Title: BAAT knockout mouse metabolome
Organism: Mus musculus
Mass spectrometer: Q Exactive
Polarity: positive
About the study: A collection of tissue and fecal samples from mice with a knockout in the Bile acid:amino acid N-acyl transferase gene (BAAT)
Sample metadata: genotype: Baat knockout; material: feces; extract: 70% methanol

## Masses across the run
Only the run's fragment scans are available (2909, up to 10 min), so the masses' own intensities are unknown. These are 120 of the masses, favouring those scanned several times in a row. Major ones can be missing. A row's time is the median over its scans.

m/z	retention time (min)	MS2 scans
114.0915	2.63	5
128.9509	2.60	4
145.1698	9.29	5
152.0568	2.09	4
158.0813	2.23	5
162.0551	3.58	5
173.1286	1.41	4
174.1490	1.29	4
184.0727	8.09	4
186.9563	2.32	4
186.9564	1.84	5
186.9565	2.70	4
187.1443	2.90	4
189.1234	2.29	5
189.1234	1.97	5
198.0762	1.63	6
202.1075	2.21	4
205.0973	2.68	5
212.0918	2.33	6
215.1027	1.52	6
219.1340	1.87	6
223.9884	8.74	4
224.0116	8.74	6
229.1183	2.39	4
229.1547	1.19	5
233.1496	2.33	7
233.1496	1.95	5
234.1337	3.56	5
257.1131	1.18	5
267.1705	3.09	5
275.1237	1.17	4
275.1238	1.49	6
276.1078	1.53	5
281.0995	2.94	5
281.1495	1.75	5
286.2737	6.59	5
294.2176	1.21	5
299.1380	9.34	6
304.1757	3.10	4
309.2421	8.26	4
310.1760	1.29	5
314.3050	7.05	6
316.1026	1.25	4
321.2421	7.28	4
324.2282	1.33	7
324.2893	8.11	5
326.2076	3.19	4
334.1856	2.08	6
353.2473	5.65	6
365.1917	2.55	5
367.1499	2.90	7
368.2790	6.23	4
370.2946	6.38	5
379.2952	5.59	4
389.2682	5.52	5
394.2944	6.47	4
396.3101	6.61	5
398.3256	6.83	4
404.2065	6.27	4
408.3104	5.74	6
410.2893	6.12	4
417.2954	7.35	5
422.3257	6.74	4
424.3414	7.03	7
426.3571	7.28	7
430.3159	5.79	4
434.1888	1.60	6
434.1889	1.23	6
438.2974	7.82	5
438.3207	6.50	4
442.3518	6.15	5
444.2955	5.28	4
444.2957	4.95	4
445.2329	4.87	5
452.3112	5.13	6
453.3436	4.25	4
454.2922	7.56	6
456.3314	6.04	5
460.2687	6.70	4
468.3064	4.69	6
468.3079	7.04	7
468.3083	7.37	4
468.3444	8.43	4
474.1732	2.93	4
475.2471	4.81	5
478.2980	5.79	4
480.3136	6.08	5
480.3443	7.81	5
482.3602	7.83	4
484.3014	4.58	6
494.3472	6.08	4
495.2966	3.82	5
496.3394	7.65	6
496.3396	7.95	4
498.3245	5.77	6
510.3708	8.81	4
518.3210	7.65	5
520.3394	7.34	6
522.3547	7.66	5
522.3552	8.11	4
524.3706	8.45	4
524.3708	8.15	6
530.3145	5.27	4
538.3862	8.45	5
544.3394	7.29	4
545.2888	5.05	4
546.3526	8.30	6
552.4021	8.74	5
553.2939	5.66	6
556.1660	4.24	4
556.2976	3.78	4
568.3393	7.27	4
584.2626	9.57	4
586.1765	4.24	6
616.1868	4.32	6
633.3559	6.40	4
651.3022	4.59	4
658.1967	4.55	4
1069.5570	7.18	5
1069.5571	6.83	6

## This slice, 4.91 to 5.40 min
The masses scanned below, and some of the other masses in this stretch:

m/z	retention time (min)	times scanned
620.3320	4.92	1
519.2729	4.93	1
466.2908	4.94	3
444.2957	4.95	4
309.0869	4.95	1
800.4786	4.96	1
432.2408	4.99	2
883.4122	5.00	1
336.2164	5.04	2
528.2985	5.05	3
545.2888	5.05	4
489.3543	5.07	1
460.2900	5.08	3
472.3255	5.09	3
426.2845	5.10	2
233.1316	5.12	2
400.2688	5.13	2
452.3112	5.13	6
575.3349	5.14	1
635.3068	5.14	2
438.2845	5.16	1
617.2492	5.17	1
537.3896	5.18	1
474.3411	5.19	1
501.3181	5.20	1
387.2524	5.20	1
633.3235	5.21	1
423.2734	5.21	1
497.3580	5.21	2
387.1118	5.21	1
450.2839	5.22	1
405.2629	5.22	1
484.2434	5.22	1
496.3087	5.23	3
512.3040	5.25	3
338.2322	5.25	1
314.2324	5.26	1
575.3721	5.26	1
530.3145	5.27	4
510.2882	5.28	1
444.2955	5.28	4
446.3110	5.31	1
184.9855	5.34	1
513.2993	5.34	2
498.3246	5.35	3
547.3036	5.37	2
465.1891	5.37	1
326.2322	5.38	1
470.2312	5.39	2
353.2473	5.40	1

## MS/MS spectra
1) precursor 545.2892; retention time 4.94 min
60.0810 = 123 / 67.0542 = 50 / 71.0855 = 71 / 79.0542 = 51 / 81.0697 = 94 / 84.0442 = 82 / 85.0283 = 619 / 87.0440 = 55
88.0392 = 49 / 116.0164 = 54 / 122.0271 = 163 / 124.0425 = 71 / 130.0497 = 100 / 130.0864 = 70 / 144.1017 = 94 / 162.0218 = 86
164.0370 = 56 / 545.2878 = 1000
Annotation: Best ion formula, uncertain: C26H45N2O8S+. Another ion of the same compound would help confirm this. Estimated probability 0.61.

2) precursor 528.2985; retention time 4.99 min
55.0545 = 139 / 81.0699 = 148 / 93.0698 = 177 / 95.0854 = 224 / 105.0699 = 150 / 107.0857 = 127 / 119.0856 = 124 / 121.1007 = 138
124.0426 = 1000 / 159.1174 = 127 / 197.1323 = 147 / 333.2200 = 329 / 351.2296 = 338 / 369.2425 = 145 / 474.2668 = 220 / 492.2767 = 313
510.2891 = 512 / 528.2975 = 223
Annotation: Mass differences fit H2O to 510.2891, 2 H2O to 492.2767, 3 H2O to 474.2668. Likely formula C27H45NO7S ([M+H]+, ion C27H46NO7S+). Estimated probability 0.82.

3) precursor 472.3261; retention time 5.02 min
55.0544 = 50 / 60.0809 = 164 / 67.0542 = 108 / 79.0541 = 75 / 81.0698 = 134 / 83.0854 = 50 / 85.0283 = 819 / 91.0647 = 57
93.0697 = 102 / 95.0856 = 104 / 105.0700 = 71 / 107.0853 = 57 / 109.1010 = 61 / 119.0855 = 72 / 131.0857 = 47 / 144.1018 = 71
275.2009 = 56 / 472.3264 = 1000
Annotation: Fragments: 95.0856 C7H11+, 93.0697 C7H9+, 85.0283 C4H5O2+, 81.0698 C6H9+, 67.0542 C5H7+, 60.0809 C3H10N+. Likely formula C25H45NO7 ([M+H]+, ion C25H46NO7+). Estimated probability 0.95. Likely class: Fatty Acyls.

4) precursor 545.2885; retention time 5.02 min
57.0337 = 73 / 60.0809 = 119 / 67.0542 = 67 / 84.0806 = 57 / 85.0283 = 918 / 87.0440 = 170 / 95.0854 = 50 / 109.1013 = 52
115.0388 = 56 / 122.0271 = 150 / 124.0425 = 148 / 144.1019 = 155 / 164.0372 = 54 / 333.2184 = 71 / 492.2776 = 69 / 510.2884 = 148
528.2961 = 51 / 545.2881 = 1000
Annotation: Fragments with one fitting formula: 144.1019 C7H14NO2+, 87.0440 C4H7O2+, 85.0283 C4H5O2+, 60.0809 C3H10N+, 57.0337 C3H5O+. Possible markers: 85.0283 (the acylcarnitine marker). Tentative formulas, best first: C26H45N2O8S+ 0.23. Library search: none.

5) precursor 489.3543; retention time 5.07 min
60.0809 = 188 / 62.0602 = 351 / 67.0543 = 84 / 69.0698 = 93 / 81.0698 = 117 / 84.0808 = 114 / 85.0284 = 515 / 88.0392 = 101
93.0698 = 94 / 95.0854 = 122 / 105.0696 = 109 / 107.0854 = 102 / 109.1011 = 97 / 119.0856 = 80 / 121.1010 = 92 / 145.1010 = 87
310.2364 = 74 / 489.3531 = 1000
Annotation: Fragments with one fitting formula: 95.0854 C7H11+, 85.0284 C4H5O2+, 81.0698 C6H9+, 62.0602 C2H8NO+, 60.0809 C3H10N+. Possible markers: 85.0284 (the acylcarnitine marker). Tentative formulas, best first: C25H49N2O7+ 0.20. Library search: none.

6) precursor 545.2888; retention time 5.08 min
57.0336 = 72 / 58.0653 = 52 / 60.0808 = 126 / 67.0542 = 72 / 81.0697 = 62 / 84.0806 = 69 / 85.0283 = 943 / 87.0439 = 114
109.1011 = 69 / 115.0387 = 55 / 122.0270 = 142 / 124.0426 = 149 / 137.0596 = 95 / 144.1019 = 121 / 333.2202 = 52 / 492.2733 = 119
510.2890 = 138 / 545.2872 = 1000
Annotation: Best ion formula, uncertain: C26H45N2O8S+. Another ion of the same compound would help confirm this. Estimated probability 0.76.

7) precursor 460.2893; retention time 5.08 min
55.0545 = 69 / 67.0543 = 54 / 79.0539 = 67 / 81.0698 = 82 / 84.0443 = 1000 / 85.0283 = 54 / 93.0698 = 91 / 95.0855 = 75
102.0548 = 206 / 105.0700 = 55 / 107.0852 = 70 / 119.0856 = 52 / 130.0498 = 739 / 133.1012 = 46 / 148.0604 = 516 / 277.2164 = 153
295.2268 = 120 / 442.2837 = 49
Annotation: Fragments: 295.2268 C18H31O3+, 277.2164 C18H29O2+, 148.0604 C5H10NO4+, 130.0498 C5H8NO3+, 102.0548 C4H8NO2+, 84.0443 C4H6NO+. Likely formula C23H41NO8 ([M+H]+, ion C23H42NO8+). Estimated probability 0.93.

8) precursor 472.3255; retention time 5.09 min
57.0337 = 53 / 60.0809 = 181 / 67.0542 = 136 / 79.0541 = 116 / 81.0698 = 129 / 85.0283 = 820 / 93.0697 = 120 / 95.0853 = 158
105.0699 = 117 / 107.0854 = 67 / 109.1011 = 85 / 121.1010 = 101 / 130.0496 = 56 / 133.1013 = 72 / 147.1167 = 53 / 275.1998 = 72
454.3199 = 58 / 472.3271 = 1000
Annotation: Peaks explained: 95.0853 C7H11+, 85.0283 C4H5O2+, 60.0809 C3H10N+. Likely formula C25H45NO7 ([M+H]+, ion C25H46NO7+). Estimated probability 0.95. Likely class: Fatty Acyls.

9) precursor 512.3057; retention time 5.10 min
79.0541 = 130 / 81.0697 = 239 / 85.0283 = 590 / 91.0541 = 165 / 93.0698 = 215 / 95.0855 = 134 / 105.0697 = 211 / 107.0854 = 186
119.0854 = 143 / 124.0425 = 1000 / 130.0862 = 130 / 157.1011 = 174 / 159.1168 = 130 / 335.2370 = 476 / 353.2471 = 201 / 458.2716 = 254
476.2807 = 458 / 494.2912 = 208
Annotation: Assigned product ions: 476.2807 C27H42NO4S+, 335.2370 C24H31O+, 124.0425 C3H10NO2S+, 85.0283 C4H5O2+. Likely formula C27H45NO6S ([M+H]+, ion C27H46NO6S+). Estimated probability 0.84.
Possible structures for C27H45NO6S [M+H]+ (probability): 0.13 CC(CCC(=O)NCCS(C)(=O)=O)C1CCC2C3C(O)CC4CC(O)CCC4(C)C3CC(=O)C12C (in silico); 0.87 other

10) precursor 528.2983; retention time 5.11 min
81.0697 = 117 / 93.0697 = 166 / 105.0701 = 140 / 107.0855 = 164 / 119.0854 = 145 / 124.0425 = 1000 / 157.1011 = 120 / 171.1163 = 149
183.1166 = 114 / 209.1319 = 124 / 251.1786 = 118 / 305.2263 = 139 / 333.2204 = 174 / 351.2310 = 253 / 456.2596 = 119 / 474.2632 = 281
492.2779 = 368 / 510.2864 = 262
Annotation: Mass differences fit H2O to 510.2864, 2 H2O to 492.2779. Likely formula C27H45NO7S ([M+H]+, ion C27H46NO7S+). Estimated probability 0.81. Likely class: Steroids and steroid derivatives.

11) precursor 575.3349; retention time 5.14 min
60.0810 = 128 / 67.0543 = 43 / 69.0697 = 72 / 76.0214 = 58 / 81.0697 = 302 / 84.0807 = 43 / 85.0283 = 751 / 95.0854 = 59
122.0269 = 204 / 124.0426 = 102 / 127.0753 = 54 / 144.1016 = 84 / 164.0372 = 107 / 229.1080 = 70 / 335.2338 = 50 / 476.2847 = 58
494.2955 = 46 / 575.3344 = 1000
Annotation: Fragments with one fitting formula: 144.1016 C7H14NO2+, 85.0283 C4H5O2+, 81.0697 C6H9+, 69.0697 C5H9+, 60.0810 C3H10N+. Possible markers: 85.0283 (the acylcarnitine marker). Formula: undetermined. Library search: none.

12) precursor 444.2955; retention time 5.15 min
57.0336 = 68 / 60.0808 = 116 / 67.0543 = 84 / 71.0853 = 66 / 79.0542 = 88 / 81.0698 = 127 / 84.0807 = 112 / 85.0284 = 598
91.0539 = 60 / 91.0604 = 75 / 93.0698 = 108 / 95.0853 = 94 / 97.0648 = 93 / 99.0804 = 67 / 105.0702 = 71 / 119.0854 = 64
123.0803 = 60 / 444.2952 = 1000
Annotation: Peaks explained: 85.0284 C4H5O2+, 84.0807 C5H10N+, 81.0698 C6H9+, 60.0808 C3H10N+. Tentatively the lipid CAR 16:2;O3 (C23H41NO7, [M+H]+). Estimated probability 0.83.

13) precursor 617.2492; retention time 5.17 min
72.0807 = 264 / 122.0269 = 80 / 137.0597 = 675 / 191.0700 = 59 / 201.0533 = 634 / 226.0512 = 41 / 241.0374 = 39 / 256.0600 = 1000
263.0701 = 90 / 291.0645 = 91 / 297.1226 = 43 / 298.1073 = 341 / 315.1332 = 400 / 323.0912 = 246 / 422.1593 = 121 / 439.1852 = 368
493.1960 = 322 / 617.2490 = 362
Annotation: Peaks explained: 315.1332 C17H19N2O4+, 256.0600 C14H10NO4+, 137.0597 C8H9O2+. Likely formula C34H36N2O9 ([M+H]+, ion C34H37N2O9+). Estimated probability 0.82.

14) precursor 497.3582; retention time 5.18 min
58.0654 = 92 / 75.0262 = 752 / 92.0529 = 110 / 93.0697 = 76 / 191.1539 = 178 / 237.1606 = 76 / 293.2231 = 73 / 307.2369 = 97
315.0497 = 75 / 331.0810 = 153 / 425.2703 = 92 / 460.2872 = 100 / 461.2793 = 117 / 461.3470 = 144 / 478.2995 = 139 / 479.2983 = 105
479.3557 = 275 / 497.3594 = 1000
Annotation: Best ion formula, uncertain: C27H49N2O6+. A better scan would help confirm this. Much of the strong signal is not assigned to this ion.

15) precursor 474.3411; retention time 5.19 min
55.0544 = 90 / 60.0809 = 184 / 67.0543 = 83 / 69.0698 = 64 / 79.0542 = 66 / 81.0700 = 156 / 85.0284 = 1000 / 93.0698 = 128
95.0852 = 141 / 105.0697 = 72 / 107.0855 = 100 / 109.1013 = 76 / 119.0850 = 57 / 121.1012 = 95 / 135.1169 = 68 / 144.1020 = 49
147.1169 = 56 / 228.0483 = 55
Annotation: Tentative formulas, best first: C25H48NO7+ 0.89. Top candidate: [M+H]+ of C25H47NO7. If C25H48NO7+: fragment formulas: 85.0284 C4H5O2+, 81.0700 C6H9+, 60.0809 C3H10N+. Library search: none.

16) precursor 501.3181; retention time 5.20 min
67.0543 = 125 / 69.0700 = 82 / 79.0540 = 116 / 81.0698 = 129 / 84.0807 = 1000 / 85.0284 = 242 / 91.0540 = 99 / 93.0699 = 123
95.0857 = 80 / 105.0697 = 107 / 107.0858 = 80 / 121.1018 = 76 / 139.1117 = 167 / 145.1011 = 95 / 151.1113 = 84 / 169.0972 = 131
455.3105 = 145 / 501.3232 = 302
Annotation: Likely formula C25H44N2O8 ([M+H]+, ion C25H45N2O8+). A better scan would help confirm this. Estimated probability 0.72.

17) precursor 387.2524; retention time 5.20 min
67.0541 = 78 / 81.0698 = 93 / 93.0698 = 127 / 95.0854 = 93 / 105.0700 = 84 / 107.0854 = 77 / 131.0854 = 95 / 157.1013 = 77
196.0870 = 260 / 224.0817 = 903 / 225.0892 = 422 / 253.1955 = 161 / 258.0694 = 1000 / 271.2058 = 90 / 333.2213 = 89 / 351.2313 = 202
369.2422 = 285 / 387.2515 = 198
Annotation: Mass differences fit H2O to 369.2422, 2 H2O to 351.2313. Fragments: 369.2422 C24H33O3+, 351.2313 C24H31O2+, 253.1955 C19H25+, 93.0698 C7H9+. Composition C24H35O4+; not identified further. Much of the strong signal is not assigned to this ion.

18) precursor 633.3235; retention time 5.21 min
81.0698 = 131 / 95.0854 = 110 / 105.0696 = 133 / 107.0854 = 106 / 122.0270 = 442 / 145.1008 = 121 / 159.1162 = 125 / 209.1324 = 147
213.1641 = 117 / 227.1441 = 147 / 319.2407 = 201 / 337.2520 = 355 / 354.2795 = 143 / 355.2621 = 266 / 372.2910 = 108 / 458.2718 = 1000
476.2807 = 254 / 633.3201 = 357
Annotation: Fragments with one fitting formula: 159.1162 C12H15+, 145.1008 C11H13+, 105.0696 C8H9+, 95.0854 C7H11+, 81.0698 C6H9+. Formula: undetermined. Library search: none.

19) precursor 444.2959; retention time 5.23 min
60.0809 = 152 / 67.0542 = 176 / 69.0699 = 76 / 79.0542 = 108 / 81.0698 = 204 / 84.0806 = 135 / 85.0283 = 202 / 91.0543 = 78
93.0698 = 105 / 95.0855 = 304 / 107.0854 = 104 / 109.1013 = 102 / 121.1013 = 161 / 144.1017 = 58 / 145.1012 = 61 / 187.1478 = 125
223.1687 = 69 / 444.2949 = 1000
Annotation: Fragment formulas: 95.0855 C7H11+, 85.0283 C4H5O2+, 81.0698 C6H9+, 67.0542 C5H7+. Tentatively the lipid CAR 16:2;O3 (C23H41NO7, [M+H]+). Estimated probability 0.81.

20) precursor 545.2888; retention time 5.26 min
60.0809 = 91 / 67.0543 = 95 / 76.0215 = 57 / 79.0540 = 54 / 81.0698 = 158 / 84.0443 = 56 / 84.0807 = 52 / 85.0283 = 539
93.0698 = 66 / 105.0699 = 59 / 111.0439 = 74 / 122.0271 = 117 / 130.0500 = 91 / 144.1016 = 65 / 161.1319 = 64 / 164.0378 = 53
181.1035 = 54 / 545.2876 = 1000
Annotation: Fragments with one fitting formula: 130.0500 C5H8NO3+, 85.0283 C4H5O2+, 81.0698 C6H9+, 67.0543 C5H7+, 60.0809 C3H10N+. Possible markers: 85.0283 (the acylcarnitine marker). Formula: undetermined. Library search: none.

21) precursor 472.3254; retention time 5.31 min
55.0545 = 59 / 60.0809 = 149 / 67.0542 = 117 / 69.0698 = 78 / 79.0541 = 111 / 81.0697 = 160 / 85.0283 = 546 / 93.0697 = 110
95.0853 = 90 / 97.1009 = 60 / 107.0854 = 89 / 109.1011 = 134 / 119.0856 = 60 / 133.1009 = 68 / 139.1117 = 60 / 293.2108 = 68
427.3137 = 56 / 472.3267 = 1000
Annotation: Fragment formulas: 85.0283 C4H5O2+, 81.0697 C6H9+. Likely formula C25H45NO7 ([M+H]+, ion C25H46NO7+). Estimated probability 0.93. Likely class: Fatty Acyls.

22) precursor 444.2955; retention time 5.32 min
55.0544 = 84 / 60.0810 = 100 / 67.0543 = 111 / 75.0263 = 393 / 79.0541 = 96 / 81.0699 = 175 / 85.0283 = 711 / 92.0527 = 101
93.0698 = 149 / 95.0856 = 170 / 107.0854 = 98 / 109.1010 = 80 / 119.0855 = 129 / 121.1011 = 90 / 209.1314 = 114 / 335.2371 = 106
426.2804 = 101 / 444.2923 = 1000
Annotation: Fragments with one fitting formula: 119.0855 C9H11+, 95.0856 C7H11+, 93.0698 C7H9+, 85.0283 C4H5O2+, 81.0699 C6H9+. Possible markers: 85.0283 (the acylcarnitine marker). Formula: undetermined. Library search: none.

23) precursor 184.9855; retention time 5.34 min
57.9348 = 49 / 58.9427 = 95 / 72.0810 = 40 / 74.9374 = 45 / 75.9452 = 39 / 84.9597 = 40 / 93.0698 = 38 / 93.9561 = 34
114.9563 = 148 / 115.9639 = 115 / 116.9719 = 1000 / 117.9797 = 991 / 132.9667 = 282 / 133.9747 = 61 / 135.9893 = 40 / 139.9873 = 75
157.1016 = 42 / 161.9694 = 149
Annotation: Reads as inorganic or metal-containing ion. Estimated probability 0.80.

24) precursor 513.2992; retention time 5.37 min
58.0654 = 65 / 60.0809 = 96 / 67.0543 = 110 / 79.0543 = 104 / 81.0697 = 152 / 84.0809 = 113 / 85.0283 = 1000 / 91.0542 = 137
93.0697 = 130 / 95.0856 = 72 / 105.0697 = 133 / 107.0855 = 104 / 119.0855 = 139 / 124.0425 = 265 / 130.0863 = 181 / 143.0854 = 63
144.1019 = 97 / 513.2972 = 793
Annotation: Best ion formula, uncertain: C26H45N2O6S+. Another ion of the same compound would help confirm this. Estimated probability 0.84.

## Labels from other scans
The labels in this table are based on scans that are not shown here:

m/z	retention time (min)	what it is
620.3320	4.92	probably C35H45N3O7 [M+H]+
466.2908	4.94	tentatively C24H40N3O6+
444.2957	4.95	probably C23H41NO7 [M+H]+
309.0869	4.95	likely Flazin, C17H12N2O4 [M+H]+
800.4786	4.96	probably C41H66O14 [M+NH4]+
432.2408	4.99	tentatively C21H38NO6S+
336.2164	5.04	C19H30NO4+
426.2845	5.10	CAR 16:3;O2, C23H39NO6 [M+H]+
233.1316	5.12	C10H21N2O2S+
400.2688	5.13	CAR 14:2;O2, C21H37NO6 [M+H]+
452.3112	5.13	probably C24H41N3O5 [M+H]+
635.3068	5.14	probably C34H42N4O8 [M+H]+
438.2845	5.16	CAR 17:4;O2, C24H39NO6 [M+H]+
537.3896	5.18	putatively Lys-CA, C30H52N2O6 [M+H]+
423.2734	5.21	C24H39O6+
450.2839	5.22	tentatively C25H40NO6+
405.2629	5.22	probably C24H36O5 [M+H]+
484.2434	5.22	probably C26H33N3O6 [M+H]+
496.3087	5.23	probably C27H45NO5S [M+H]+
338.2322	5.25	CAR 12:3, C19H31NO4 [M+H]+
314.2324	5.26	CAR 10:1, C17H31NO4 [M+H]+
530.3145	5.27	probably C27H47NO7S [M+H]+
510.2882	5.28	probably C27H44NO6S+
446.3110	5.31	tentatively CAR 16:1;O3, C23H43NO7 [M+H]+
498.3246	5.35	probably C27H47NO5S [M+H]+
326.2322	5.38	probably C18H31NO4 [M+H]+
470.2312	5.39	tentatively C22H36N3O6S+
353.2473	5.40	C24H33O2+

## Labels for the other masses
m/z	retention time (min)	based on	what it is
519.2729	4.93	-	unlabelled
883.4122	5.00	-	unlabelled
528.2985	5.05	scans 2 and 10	probably C27H45NO7S [M+H]+
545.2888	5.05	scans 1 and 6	tentatively C26H45N2O8S+
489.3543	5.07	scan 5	unlabelled
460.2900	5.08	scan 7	probably C23H41NO8 [M+H]+
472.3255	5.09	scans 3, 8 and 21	probably C25H45NO7 [M+H]+
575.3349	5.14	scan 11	unlabelled
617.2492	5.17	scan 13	probably C34H36N2O9 [M+H]+
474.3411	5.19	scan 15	unlabelled
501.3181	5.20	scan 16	probably C25H44N2O8 [M+H]+
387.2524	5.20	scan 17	probably C24H35O4+ (the spectrum may be mixed)
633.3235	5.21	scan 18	unlabelled
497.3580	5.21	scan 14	tentatively C27H49N2O6+ (the spectrum may be mixed)
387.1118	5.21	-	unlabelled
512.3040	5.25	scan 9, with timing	probably [M+H-H2O]+ of the molecule that gives 530.3145 (C27H47NO7S)
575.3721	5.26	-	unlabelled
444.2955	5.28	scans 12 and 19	tentatively CAR 16:2;O3, C23H41NO7 [M+H]+
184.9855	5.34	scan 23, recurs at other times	probably an inorganic or metal-containing ion (perhaps background, or a peak's tail)
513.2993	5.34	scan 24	tentatively C26H45N2O6S+
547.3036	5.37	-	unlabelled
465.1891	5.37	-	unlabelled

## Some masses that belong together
- At 5.27 min, 2 masses probably come from one molecule, C27H47NO7S: 530.3145 [M+H]+ and 512.3040 [M+H-H2O]+.